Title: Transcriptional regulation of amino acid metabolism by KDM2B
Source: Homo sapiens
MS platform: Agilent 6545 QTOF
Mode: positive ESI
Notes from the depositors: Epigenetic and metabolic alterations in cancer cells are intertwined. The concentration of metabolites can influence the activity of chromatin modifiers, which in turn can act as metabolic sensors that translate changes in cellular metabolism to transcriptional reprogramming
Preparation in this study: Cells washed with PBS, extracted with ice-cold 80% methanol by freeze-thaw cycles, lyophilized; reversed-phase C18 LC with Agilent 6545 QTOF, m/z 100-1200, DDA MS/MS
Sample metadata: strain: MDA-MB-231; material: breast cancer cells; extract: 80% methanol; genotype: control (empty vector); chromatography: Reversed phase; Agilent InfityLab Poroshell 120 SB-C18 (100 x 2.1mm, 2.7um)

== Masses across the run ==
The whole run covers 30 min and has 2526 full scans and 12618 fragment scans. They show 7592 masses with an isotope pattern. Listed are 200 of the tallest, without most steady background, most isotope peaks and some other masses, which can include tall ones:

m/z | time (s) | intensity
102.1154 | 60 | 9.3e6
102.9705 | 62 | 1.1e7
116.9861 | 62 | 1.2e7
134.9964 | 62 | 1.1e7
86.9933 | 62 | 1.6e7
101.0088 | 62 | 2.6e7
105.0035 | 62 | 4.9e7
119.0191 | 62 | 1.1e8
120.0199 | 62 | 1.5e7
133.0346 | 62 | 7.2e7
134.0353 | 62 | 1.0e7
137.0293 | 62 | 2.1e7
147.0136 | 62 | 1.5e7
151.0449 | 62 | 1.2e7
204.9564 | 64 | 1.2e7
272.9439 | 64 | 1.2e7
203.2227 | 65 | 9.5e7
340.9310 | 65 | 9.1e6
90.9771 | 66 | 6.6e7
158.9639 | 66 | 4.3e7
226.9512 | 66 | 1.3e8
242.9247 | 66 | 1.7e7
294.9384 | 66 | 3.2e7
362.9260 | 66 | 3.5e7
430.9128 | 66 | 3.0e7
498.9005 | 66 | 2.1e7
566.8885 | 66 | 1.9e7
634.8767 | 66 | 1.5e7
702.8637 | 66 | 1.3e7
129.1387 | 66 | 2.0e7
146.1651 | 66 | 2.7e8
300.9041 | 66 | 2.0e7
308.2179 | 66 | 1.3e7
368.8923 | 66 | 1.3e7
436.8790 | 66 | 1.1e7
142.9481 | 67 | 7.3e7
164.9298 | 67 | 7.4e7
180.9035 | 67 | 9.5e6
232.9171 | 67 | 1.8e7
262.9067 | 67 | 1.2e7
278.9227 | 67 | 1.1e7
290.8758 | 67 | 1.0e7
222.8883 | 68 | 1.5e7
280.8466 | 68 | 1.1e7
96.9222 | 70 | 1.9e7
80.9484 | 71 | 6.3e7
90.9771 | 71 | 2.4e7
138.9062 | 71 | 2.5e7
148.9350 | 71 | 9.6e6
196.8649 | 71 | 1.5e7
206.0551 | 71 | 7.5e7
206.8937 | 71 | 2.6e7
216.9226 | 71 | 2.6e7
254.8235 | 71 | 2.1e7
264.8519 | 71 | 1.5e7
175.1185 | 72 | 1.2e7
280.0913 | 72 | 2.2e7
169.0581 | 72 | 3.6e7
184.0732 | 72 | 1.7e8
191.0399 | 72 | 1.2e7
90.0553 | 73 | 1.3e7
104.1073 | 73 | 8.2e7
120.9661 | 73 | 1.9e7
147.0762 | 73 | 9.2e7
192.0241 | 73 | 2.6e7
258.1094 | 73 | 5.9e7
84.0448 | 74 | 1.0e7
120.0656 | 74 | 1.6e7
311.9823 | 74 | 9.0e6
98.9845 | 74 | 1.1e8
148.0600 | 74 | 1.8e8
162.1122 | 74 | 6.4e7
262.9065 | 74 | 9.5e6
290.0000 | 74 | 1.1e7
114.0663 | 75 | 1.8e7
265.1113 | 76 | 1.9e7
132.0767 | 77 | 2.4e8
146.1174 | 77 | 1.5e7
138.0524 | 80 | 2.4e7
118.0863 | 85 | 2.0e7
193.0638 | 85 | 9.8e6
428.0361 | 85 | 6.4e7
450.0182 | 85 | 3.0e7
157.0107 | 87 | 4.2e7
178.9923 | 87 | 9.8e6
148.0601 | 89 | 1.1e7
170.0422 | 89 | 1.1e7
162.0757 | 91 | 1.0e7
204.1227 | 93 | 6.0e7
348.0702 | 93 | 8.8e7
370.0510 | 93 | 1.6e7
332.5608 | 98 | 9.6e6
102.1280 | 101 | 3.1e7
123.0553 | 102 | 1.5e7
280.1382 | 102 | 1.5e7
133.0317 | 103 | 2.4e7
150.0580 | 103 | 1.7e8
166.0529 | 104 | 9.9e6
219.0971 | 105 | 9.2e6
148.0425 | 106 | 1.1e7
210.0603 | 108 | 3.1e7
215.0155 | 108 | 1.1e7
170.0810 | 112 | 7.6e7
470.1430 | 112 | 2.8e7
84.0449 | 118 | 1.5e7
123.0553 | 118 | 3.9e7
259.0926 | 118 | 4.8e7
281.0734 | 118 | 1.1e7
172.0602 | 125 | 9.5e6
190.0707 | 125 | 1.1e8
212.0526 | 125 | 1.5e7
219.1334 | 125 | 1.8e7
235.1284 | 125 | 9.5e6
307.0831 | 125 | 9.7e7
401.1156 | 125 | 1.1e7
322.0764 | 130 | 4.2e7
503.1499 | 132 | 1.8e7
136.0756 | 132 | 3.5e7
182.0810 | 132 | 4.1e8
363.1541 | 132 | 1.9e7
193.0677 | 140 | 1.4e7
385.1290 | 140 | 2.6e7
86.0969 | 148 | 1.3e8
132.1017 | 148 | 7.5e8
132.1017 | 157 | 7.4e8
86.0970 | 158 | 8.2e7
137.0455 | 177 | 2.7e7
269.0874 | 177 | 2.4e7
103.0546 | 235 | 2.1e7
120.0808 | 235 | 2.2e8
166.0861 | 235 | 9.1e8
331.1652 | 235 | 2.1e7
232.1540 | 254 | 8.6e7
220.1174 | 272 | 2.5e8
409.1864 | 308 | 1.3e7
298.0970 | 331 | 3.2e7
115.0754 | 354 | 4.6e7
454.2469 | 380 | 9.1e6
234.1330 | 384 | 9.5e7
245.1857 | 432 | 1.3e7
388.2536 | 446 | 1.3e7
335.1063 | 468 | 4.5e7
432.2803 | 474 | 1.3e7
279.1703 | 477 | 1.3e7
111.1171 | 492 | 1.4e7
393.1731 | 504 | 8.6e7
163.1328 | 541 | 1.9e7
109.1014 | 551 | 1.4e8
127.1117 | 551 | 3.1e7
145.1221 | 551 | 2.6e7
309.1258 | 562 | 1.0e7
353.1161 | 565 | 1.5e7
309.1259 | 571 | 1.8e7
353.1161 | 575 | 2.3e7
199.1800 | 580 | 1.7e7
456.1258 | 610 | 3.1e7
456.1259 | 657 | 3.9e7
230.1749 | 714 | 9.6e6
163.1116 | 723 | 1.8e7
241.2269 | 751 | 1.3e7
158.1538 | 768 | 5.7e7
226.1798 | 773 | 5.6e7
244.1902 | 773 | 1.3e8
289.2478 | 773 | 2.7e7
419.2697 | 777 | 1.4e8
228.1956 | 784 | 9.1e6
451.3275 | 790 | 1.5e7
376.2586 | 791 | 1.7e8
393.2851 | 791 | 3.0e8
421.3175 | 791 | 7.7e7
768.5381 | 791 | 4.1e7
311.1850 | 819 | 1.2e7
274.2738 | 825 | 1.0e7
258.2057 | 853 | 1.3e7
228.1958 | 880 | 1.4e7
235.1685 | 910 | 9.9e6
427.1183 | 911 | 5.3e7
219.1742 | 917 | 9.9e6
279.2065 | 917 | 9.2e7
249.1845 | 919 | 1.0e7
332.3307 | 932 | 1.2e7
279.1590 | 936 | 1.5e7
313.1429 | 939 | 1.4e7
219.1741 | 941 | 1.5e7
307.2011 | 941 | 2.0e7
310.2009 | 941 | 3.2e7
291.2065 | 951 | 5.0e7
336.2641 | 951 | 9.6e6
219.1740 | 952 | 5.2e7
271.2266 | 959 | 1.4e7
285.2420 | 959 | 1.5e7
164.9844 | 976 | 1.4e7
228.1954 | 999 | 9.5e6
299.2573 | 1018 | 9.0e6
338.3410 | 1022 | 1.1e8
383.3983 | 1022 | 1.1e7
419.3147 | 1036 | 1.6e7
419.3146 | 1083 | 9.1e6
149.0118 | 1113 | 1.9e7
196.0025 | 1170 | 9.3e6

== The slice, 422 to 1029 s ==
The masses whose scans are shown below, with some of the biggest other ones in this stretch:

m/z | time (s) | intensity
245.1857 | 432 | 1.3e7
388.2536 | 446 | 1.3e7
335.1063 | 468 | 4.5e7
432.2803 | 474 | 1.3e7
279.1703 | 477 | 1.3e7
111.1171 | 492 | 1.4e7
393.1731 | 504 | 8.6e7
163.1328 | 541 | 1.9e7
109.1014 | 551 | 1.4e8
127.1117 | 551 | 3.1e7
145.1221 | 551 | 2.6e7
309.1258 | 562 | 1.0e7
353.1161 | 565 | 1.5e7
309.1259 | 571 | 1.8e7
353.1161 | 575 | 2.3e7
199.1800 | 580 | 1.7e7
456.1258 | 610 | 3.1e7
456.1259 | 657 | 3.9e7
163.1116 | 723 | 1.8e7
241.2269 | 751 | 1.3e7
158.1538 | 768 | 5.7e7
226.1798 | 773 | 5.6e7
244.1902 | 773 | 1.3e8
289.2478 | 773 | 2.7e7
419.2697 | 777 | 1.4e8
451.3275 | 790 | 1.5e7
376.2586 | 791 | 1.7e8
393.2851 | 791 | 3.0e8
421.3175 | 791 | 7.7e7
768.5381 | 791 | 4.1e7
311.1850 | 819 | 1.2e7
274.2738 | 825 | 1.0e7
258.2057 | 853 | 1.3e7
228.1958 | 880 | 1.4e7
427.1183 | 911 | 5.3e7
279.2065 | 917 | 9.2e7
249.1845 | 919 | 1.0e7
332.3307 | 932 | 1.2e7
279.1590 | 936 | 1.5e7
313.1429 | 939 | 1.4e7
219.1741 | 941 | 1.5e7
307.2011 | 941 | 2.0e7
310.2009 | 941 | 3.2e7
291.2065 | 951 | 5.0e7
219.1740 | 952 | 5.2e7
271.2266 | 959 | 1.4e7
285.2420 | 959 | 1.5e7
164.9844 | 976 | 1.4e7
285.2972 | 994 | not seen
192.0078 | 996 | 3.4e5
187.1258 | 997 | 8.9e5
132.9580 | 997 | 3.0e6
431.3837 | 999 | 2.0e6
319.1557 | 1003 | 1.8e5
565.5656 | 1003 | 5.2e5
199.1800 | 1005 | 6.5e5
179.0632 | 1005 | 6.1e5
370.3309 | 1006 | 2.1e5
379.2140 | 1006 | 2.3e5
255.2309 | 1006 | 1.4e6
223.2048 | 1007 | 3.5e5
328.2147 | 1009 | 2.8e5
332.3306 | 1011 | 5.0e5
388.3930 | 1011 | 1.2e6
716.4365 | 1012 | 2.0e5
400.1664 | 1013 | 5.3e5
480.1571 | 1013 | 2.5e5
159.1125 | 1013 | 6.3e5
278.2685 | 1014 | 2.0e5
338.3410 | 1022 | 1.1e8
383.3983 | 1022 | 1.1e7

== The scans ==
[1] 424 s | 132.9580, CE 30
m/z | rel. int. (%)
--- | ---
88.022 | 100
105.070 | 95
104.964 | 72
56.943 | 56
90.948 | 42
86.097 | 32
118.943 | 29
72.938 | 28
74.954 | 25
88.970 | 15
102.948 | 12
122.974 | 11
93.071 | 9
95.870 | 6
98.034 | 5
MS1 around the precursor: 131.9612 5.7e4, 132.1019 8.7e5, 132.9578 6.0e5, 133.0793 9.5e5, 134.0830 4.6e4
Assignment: Likely inorganic or metal-containing ion. Estimated probability 0.80. The spectrum may be mixed.

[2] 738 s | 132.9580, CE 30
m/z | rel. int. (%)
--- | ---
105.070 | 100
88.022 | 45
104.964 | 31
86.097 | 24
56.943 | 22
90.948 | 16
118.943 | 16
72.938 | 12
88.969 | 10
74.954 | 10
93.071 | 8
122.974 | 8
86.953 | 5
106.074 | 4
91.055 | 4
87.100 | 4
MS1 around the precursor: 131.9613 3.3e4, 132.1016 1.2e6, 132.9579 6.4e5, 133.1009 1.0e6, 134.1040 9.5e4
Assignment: Likely inorganic or metal-containing ion. This scan alone may not settle the call. Estimated probability 0.78. The spectrum may be mixed.

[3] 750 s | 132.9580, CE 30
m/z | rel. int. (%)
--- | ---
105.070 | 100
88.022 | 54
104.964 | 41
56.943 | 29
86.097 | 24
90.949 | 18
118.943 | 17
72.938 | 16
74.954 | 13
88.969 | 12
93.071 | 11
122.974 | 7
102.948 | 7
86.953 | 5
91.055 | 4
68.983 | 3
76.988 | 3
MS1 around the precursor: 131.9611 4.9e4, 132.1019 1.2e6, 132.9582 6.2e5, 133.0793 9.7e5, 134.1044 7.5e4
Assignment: Likely inorganic or metal-containing ion. This scan alone may not settle the call. Estimated probability 0.78. The spectrum may be mixed.

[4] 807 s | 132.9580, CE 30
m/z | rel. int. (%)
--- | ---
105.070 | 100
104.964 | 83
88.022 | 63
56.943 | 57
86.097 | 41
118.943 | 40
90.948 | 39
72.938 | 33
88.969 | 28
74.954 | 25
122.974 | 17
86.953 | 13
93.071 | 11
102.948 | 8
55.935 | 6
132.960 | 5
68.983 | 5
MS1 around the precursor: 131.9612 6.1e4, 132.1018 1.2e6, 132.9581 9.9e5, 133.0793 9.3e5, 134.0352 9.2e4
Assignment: Likely inorganic or metal-containing ion. Estimated probability 0.80.

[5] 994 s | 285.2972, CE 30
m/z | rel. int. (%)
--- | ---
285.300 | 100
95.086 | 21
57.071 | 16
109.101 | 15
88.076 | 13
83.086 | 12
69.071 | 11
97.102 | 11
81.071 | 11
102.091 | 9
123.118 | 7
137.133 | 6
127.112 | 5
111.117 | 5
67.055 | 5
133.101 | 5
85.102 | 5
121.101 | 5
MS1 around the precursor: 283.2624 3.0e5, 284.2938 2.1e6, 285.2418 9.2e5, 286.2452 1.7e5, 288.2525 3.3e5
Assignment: Fragments with one fitting formula: 85.102 C6H13+, 83.086 C6H11+, 81.071 C6H9+, 69.071 C5H9+.

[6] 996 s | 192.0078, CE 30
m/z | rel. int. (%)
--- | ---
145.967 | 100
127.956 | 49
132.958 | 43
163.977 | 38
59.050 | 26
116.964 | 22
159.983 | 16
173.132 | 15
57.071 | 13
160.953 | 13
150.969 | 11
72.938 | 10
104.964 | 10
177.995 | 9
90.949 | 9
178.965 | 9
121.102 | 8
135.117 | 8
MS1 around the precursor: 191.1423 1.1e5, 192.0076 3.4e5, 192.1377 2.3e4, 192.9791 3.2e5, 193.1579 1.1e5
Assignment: Likely inorganic or metal-containing ion. Estimated probability 0.80.

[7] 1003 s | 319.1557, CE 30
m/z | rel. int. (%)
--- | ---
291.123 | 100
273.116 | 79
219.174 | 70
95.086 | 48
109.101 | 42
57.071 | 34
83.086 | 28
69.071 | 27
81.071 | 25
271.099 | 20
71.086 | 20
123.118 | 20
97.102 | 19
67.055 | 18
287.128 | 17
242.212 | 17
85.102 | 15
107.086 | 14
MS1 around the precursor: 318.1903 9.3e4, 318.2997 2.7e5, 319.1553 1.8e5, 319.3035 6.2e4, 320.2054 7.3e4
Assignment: Losses from the precursor: C2H6O to 273.116. Fragments with one fitting formula: 123.118 C9H15+, 109.101 C8H13+, 107.086 C8H11+, 97.102 C7H13+, 95.086 C7H11+, 85.102 C6H13+, 83.086 C6H11+, 81.071 C6H9+, 71.086 C5H11+, 69.071 C5H9+.

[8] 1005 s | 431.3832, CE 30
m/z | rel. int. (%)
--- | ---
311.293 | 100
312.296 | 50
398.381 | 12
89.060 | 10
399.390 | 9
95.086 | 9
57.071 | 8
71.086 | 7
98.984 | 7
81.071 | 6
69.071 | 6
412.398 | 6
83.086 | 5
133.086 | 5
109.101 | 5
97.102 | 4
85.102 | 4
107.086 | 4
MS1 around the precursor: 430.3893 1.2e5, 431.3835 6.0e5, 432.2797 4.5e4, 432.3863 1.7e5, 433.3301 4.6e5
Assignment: Fragments with one fitting formula: 95.086 C7H11+, 89.060 C4H9O2+, 81.071 C6H9+, 71.086 C5H11+, 69.071 C5H9+.

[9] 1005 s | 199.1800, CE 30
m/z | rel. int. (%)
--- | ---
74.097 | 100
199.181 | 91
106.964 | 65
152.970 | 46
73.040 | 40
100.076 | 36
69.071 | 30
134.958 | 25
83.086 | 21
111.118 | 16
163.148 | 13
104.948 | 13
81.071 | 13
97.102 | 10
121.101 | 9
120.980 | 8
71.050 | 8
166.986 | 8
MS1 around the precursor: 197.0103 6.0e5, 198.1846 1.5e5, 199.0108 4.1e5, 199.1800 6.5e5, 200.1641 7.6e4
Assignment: C11H23N2O+; most likely C11H22N2O as [M+H]+. No structure assigned. Estimated probability 0.89.
Structure candidates for C11H22N2O [M+H]+, most likely first: 0.10 3-cyclohexyl-1,1-diethylurea, CCN(CC)C(=O)NC1CCCCC1; 0.90 other
Peak formulas, by exact mass: 69.071 = C5H9+ (loss of C6H14N2O); 71.050 = C4H7O+ (loss of C7H16N2); 73.040 = C2H5N2O+ (loss of C9H18); 74.097 = C4H12N+ (loss of C7H11NO); 81.071 = C6H9+ (loss of C5H14N2O); 83.086 = C6H11+ (loss of C5H12N2O); 97.102 = C7H13+ (loss of C4H10N2O); 100.076 = C5H10NO+ (loss of C6H13N); 111.118 = C8H15+ (loss of C3H8N2O); 121.101 = C9H13+; 199.181 = precursor

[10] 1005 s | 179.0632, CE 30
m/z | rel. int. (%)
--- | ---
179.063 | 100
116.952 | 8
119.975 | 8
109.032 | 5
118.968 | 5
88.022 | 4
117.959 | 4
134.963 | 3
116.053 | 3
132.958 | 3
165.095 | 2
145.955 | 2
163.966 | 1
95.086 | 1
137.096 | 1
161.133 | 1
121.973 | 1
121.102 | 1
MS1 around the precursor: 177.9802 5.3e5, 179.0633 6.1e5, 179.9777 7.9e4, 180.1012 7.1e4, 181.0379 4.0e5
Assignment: Not annotated.

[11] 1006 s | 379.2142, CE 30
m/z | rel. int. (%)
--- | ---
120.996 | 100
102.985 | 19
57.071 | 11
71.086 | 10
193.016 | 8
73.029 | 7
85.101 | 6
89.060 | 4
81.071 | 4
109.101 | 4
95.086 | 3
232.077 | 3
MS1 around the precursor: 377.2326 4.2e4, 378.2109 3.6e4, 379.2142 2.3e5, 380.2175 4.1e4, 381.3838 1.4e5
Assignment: C18H35O6S+; most likely C18H34O6S as [M+H]+. No structure assigned. Estimated probability 0.88.
Structure candidates for C18H34O6S [M+H]+, most likely first: 0.22 CCCCCCCCCCCCOC(=O)CCS(=O)(=O)CCC(=O)O (in silico); 0.78 other
Peak formulas, by exact mass: 57.071 = C4H9+; 71.086 = C5H11+; 73.029 = C3H5O2+; 85.101 = C6H13+; 89.060 = C4H9O2+; 102.985 = C3H3O2S+; 120.996 = C3H5O3S+

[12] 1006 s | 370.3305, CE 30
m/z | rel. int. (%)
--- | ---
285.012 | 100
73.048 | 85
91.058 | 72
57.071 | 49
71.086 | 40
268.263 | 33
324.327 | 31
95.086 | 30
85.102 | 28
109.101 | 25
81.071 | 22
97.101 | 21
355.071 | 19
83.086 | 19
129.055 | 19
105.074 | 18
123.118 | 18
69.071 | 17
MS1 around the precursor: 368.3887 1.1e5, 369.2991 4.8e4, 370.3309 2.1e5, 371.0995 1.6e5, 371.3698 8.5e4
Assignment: Ion formula probably C22H44NO3+.

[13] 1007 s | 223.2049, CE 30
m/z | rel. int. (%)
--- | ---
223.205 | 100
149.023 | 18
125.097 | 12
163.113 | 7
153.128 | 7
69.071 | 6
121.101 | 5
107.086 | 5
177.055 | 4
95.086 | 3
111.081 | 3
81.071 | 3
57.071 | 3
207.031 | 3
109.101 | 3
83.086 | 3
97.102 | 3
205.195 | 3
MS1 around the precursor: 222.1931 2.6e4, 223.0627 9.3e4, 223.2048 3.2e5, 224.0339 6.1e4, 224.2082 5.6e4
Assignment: C15H27O+; most likely C15H26O as [M+H]+. No structure assigned. Estimated probability 0.95.
Peak formulas, by exact mass: 57.071 = C4H9+ (loss of C11H18O); 69.071 = C5H9+ (loss of C10H18O); 81.071 = C6H9+ (loss of C9H18O); 83.086 = C6H11+ (loss of C9H16O); 95.086 = C7H11+ (loss of C8H16O); 97.102 = C7H13+ (loss of C8H14O); 107.086 = C8H11+ (loss of C7H16O); 109.101 = C8H13+ (loss of C7H14O); 111.081 = C7H11O+ (loss of C8H16); 121.101 = C9H13+ (loss of C6H14O); 125.097 = C8H13O+ (loss of C7H14); 153.128 = C10H17O+ (loss of C5H10); 205.195 = C15H25+ (loss of H2O); 223.205 = precursor

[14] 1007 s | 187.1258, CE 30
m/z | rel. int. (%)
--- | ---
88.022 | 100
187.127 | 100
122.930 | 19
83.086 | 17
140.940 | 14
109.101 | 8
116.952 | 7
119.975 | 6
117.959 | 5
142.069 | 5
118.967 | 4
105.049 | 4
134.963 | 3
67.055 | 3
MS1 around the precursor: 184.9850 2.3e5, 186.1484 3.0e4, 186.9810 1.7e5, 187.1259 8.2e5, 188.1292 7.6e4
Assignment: Tentatively 3-cyclohexyl-1,1-dimethylthiourea, CN(C)C(=S)NC1CCCCC1 (C9H18N2S, [M+H]+). Estimated probability 0.62.
Structure candidates for C9H18N2S [M+H]+, most likely first: 0.62 3-cyclohexyl-1,1-dimethylthiourea, CN(C)C(=S)NC1CCCCC1; 0.38 other
Peak formulas, by exact mass: 83.086 = C6H11+ (loss of C3H8N2S); 88.022 = C3H6NS+ (loss of C6H13N); 109.101 = C8H13+ (loss of CH6N2S); 142.069 = C7H12NS+ (loss of C2H7N); 187.127 = precursor

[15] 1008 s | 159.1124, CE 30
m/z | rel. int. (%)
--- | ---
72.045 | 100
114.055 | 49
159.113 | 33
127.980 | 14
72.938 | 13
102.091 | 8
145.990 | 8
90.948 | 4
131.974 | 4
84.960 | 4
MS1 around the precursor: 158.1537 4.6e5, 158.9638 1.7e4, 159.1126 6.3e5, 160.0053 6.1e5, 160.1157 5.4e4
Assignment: Tentatively N,N-dimethylmorpholine-4-carboxamide, CN(C)C(=O)N1CCOCC1 (C7H14N2O2, [M+H]+). Estimated probability 0.55.
Structure candidates for C7H14N2O2 [M+H]+, most likely first: 0.55 N,N-dimethylmorpholine-4-carboxamide, CN(C)C(=O)N1CCOCC1; 0.45 other
Peak formulas, by exact mass: 72.045 = C3H6NO+ (loss of C4H9NO); 102.091 = C5H12NO+ (loss of C2H3NO); 114.055 = C5H8NO2+ (loss of C2H7N); 159.113 = precursor

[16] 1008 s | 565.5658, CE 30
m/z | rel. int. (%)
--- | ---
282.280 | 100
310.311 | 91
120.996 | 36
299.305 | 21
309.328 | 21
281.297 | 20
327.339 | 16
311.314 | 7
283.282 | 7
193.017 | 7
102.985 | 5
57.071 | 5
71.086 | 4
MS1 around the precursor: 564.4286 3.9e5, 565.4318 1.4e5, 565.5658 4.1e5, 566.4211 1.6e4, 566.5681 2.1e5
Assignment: Likely N-[2-(hexadecanoylamino)ethyl]octadecanamide, CCCCCCCCCCCCCCCCCC(=O)NCCNC(=O)CCCCCCCCCCCCCCC or a close isomer (C36H72N2O2, [M+H]+). Estimated probability 0.72.
Peak formulas, by exact mass: 57.071 = C4H9+; 282.280 = C18H36NO+; 309.328 = C20H41N2+; 310.311 = C20H40NO+; 327.339 = C20H43N2O+

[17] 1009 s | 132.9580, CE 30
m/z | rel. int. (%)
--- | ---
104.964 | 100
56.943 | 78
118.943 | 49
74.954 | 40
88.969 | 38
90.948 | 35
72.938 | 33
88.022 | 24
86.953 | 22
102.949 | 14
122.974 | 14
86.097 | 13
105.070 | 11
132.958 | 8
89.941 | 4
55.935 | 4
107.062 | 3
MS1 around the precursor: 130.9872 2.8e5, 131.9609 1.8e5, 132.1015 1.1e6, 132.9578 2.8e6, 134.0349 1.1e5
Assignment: Likely inorganic or metal-containing ion. Estimated probability 0.80.

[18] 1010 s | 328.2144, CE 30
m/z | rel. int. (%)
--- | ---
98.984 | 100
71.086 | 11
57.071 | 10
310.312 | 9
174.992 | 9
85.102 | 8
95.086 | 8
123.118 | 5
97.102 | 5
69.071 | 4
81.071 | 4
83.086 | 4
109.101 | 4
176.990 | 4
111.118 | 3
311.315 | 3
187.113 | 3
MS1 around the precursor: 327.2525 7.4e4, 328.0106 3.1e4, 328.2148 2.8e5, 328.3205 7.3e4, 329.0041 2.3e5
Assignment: Fragments with one fitting formula: 95.086 C7H11+, 85.102 C6H13+, 71.086 C5H11+. The spectrum may be mixed.

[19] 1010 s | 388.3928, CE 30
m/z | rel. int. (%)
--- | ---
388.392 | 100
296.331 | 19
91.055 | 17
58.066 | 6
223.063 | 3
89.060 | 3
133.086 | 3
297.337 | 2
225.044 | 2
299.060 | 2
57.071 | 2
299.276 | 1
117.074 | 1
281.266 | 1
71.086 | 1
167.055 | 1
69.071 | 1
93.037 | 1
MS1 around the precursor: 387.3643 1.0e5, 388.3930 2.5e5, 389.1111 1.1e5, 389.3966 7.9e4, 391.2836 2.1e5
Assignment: Fragments with one fitting formula: 133.086 C6H13O3+, 91.055 C7H7+, 89.060 C4H9O2+, 71.086 C5H11+, 69.071 C5H9+. Commonly read as 91.055 (benzyl or tropylium), 89.060 (polyethylene glycol unit), though other structures fit.

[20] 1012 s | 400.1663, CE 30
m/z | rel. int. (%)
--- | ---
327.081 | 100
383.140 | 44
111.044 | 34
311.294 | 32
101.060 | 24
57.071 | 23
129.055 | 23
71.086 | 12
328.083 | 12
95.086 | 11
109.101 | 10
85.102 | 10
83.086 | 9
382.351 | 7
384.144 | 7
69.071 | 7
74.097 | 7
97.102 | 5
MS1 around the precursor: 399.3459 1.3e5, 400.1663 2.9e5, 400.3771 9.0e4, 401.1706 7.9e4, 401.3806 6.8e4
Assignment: Fragments with one fitting formula: 129.055 C6H9O3+, 111.044 C6H7O2+, 109.101 C8H13+, 101.060 C5H9O2+, 97.102 C7H13+, 95.086 C7H11+, 85.102 C6H13+, 83.086 C6H11+, 74.097 C4H12N+, 71.086 C5H11+, 69.071 C5H9+.

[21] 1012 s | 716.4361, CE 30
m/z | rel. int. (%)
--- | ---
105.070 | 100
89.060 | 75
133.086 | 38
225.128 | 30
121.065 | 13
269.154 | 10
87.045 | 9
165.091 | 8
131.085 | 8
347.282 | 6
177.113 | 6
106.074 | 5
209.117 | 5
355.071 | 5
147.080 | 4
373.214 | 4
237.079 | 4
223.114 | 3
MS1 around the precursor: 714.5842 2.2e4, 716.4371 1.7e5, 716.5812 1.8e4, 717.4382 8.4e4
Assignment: Ion formula probably C40H62NO10+. Estimated probability 0.57.
Peak formulas, by exact mass: 87.045 = C4H7O2+; 105.070 = C8H9+; 121.065 = C8H9O+; 131.085 = C10H11+; 147.080 = C10H11O+; 165.091 = C10H13O2+; 209.117 = C12H17O3+; 225.128 = C16H17O+; 269.154 = C18H21O2+

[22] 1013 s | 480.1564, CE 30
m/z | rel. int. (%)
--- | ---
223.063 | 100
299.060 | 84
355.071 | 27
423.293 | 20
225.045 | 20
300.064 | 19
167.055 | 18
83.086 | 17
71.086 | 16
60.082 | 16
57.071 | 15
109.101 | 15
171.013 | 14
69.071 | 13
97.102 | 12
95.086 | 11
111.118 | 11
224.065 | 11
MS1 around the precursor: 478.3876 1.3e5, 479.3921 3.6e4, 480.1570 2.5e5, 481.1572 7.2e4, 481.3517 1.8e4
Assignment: Likely siloxane background ion. Estimated probability 0.95.

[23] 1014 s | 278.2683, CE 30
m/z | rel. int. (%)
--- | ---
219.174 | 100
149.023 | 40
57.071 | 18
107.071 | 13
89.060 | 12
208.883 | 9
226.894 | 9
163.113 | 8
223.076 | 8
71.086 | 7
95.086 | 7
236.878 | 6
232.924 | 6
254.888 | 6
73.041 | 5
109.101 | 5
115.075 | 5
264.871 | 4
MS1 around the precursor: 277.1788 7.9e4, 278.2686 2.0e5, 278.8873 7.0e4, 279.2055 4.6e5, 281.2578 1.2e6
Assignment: Ion formula probably C15H36NO3+. Another ion of the same compound would help confirm this. Much of the strong signal is not assigned to this ion.

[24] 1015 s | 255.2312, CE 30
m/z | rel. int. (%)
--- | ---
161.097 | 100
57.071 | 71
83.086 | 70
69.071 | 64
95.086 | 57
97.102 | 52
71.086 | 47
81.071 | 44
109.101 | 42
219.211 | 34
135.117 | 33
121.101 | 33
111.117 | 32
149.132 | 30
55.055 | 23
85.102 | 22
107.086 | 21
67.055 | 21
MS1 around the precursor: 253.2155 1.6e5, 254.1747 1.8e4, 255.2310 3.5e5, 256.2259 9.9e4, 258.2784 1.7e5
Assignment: The ion is C16H31O2+. Estimated probability 1.00.
Peak formulas, by exact mass: 55.055 = C4H7+; 57.071 = C4H9+ (loss of C12H22O2); 67.055 = C5H7+ (loss of C11H24O2); 69.071 = C5H9+ (loss of C11H22O2); 71.086 = C5H11+ (loss of C11H20O2); 81.071 = C6H9+ (loss of C10H22O2); 83.086 = C6H11+ (loss of C10H20O2); 85.102 = C6H13+ (loss of C10H18O2); 95.086 = C7H11+ (loss of C9H20O2); 97.102 = C7H13+ (loss of C9H18O2); 107.086 = C8H11+; 109.101 = C8H13+ (loss of C8H18O2); 111.117 = C8H15+ (loss of C8H16O2); 121.101 = C9H13+; 135.117 = C10H15+; 219.211 = C16H27+ (loss of 2 H2O)

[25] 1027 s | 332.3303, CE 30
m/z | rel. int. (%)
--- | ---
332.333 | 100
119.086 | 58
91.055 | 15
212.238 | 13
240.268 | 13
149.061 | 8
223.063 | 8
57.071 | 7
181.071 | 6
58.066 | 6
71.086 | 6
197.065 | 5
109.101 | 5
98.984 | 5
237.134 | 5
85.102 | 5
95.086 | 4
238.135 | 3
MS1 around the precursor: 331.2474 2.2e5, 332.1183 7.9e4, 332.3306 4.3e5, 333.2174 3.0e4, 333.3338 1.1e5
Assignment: The ion is C23H42N+. Estimated probability 0.96.
Peak formulas, by exact mass: 57.071 = C4H9+; 58.066 = C3H8N+; 71.086 = C5H11+; 85.102 = C6H13+; 91.055 = C7H7+; 95.086 = C7H11+; 109.101 = C8H13+; 119.086 = C9H11+; 212.238 = C14H30N+ (loss of C9H12); 332.333 = precursor

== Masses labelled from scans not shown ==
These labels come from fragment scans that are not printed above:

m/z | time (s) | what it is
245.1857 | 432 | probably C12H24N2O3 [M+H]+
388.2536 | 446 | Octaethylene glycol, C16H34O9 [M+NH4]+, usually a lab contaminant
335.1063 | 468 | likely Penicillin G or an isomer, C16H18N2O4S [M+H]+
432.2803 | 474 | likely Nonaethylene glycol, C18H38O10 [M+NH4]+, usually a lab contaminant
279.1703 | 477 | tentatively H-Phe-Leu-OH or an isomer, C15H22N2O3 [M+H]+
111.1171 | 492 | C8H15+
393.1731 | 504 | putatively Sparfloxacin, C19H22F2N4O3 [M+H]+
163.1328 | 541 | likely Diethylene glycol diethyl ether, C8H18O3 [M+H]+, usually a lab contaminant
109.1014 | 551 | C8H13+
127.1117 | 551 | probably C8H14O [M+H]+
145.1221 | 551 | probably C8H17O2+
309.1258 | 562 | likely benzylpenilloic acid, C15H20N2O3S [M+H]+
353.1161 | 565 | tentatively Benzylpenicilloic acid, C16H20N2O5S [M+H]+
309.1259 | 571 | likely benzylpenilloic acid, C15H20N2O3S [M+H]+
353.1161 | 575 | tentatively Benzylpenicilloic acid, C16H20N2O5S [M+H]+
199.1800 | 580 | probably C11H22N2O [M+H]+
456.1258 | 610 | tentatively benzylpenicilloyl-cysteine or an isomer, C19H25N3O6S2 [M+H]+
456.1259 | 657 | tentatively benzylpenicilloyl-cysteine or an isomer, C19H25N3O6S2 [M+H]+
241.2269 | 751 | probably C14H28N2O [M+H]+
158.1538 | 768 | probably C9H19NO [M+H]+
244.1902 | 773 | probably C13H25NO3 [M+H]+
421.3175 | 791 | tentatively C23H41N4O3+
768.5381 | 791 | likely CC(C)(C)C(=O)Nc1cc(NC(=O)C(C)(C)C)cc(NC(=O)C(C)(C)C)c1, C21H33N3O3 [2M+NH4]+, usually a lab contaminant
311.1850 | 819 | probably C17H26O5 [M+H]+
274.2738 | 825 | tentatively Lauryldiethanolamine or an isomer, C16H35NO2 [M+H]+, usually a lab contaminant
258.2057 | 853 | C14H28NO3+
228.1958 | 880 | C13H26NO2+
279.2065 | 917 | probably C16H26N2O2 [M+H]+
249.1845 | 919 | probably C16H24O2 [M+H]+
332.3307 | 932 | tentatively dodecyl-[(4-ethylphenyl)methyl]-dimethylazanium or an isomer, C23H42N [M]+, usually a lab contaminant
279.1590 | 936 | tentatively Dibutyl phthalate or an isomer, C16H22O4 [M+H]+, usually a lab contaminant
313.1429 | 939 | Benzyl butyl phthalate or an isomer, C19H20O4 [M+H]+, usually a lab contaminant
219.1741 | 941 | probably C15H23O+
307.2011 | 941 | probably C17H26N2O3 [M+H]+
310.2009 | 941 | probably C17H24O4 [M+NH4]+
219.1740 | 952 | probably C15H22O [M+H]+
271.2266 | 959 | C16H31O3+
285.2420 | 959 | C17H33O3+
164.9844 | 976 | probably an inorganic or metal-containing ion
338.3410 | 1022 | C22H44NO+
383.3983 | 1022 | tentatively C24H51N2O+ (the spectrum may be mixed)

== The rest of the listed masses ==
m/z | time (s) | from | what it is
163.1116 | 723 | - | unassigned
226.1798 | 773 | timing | probably [M+H-H2O]+ of the molecule that gives 244.1902 (C13H25NO3)
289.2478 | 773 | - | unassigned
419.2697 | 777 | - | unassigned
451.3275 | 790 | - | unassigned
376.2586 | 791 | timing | probably [M+H]+ of the molecule that gives 768.5381 (C21H33N3O3), usually a lab contaminant
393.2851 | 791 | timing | probably [M+NH4]+ of the molecule that gives 768.5381 (C21H33N3O3), usually a lab contaminant
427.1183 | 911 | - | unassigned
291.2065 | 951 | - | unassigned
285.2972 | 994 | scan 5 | unassigned
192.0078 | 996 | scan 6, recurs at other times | probably an inorganic or metal-containing ion (perhaps background, or a peak's tail)
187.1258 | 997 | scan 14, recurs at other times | tentatively 3-cyclohexyl-1,1-dimethylthiourea, C9H18N2S [M+H]+ (perhaps background, or a peak's tail)
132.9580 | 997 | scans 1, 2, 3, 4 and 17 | probably an inorganic or metal-containing ion
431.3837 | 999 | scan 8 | unassigned
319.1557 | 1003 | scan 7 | unassigned
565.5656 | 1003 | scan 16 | likely N-[2-(hexadecanoylamino)ethyl]octadecanamide or an isomer, C36H72N2O2 [M+H]+, usually a lab contaminant
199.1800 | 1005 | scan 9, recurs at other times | probably C11H22N2O [M+H]+ (perhaps background, or a peak's tail)
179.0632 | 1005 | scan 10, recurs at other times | unassigned (perhaps background, or a peak's tail)
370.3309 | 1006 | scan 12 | tentatively C22H44NO3+
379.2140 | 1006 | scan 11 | probably C18H34O6S [M+H]+
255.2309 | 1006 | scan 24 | C16H31O2+
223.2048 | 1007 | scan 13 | probably C15H26O [M+H]+
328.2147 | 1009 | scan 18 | unassigned
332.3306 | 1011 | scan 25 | C23H42N+
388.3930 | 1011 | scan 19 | unassigned
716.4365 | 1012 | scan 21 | tentatively C40H62NO10+
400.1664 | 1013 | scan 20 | unassigned
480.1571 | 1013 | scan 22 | probably a siloxane background ion
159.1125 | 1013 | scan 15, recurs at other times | tentatively N,N-dimethylmorpholine-4-carboxamide, C7H14N2O2 [M+H]+ (perhaps background, or a peak's tail)
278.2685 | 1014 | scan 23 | tentatively C15H36NO3+ (the spectrum may be mixed)

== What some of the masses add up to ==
- At 773 s, 2 masses probably come from one molecule, C13H25NO3: 244.1902 [M+H]+ and 226.1798 [M+H-H2O]+.
- At 791 s, 3 masses probably come from one molecule, likely CC(C)(C)C(=O)Nc1cc(NC(=O)C(C)(C)C)cc(NC(=O)C(C)(C)C)c1 (C21H33N3O3), usually a lab contaminant: 768.5381 [2M+NH4]+, 376.2586 [M+H]+ and 393.2851 [M+NH4]+.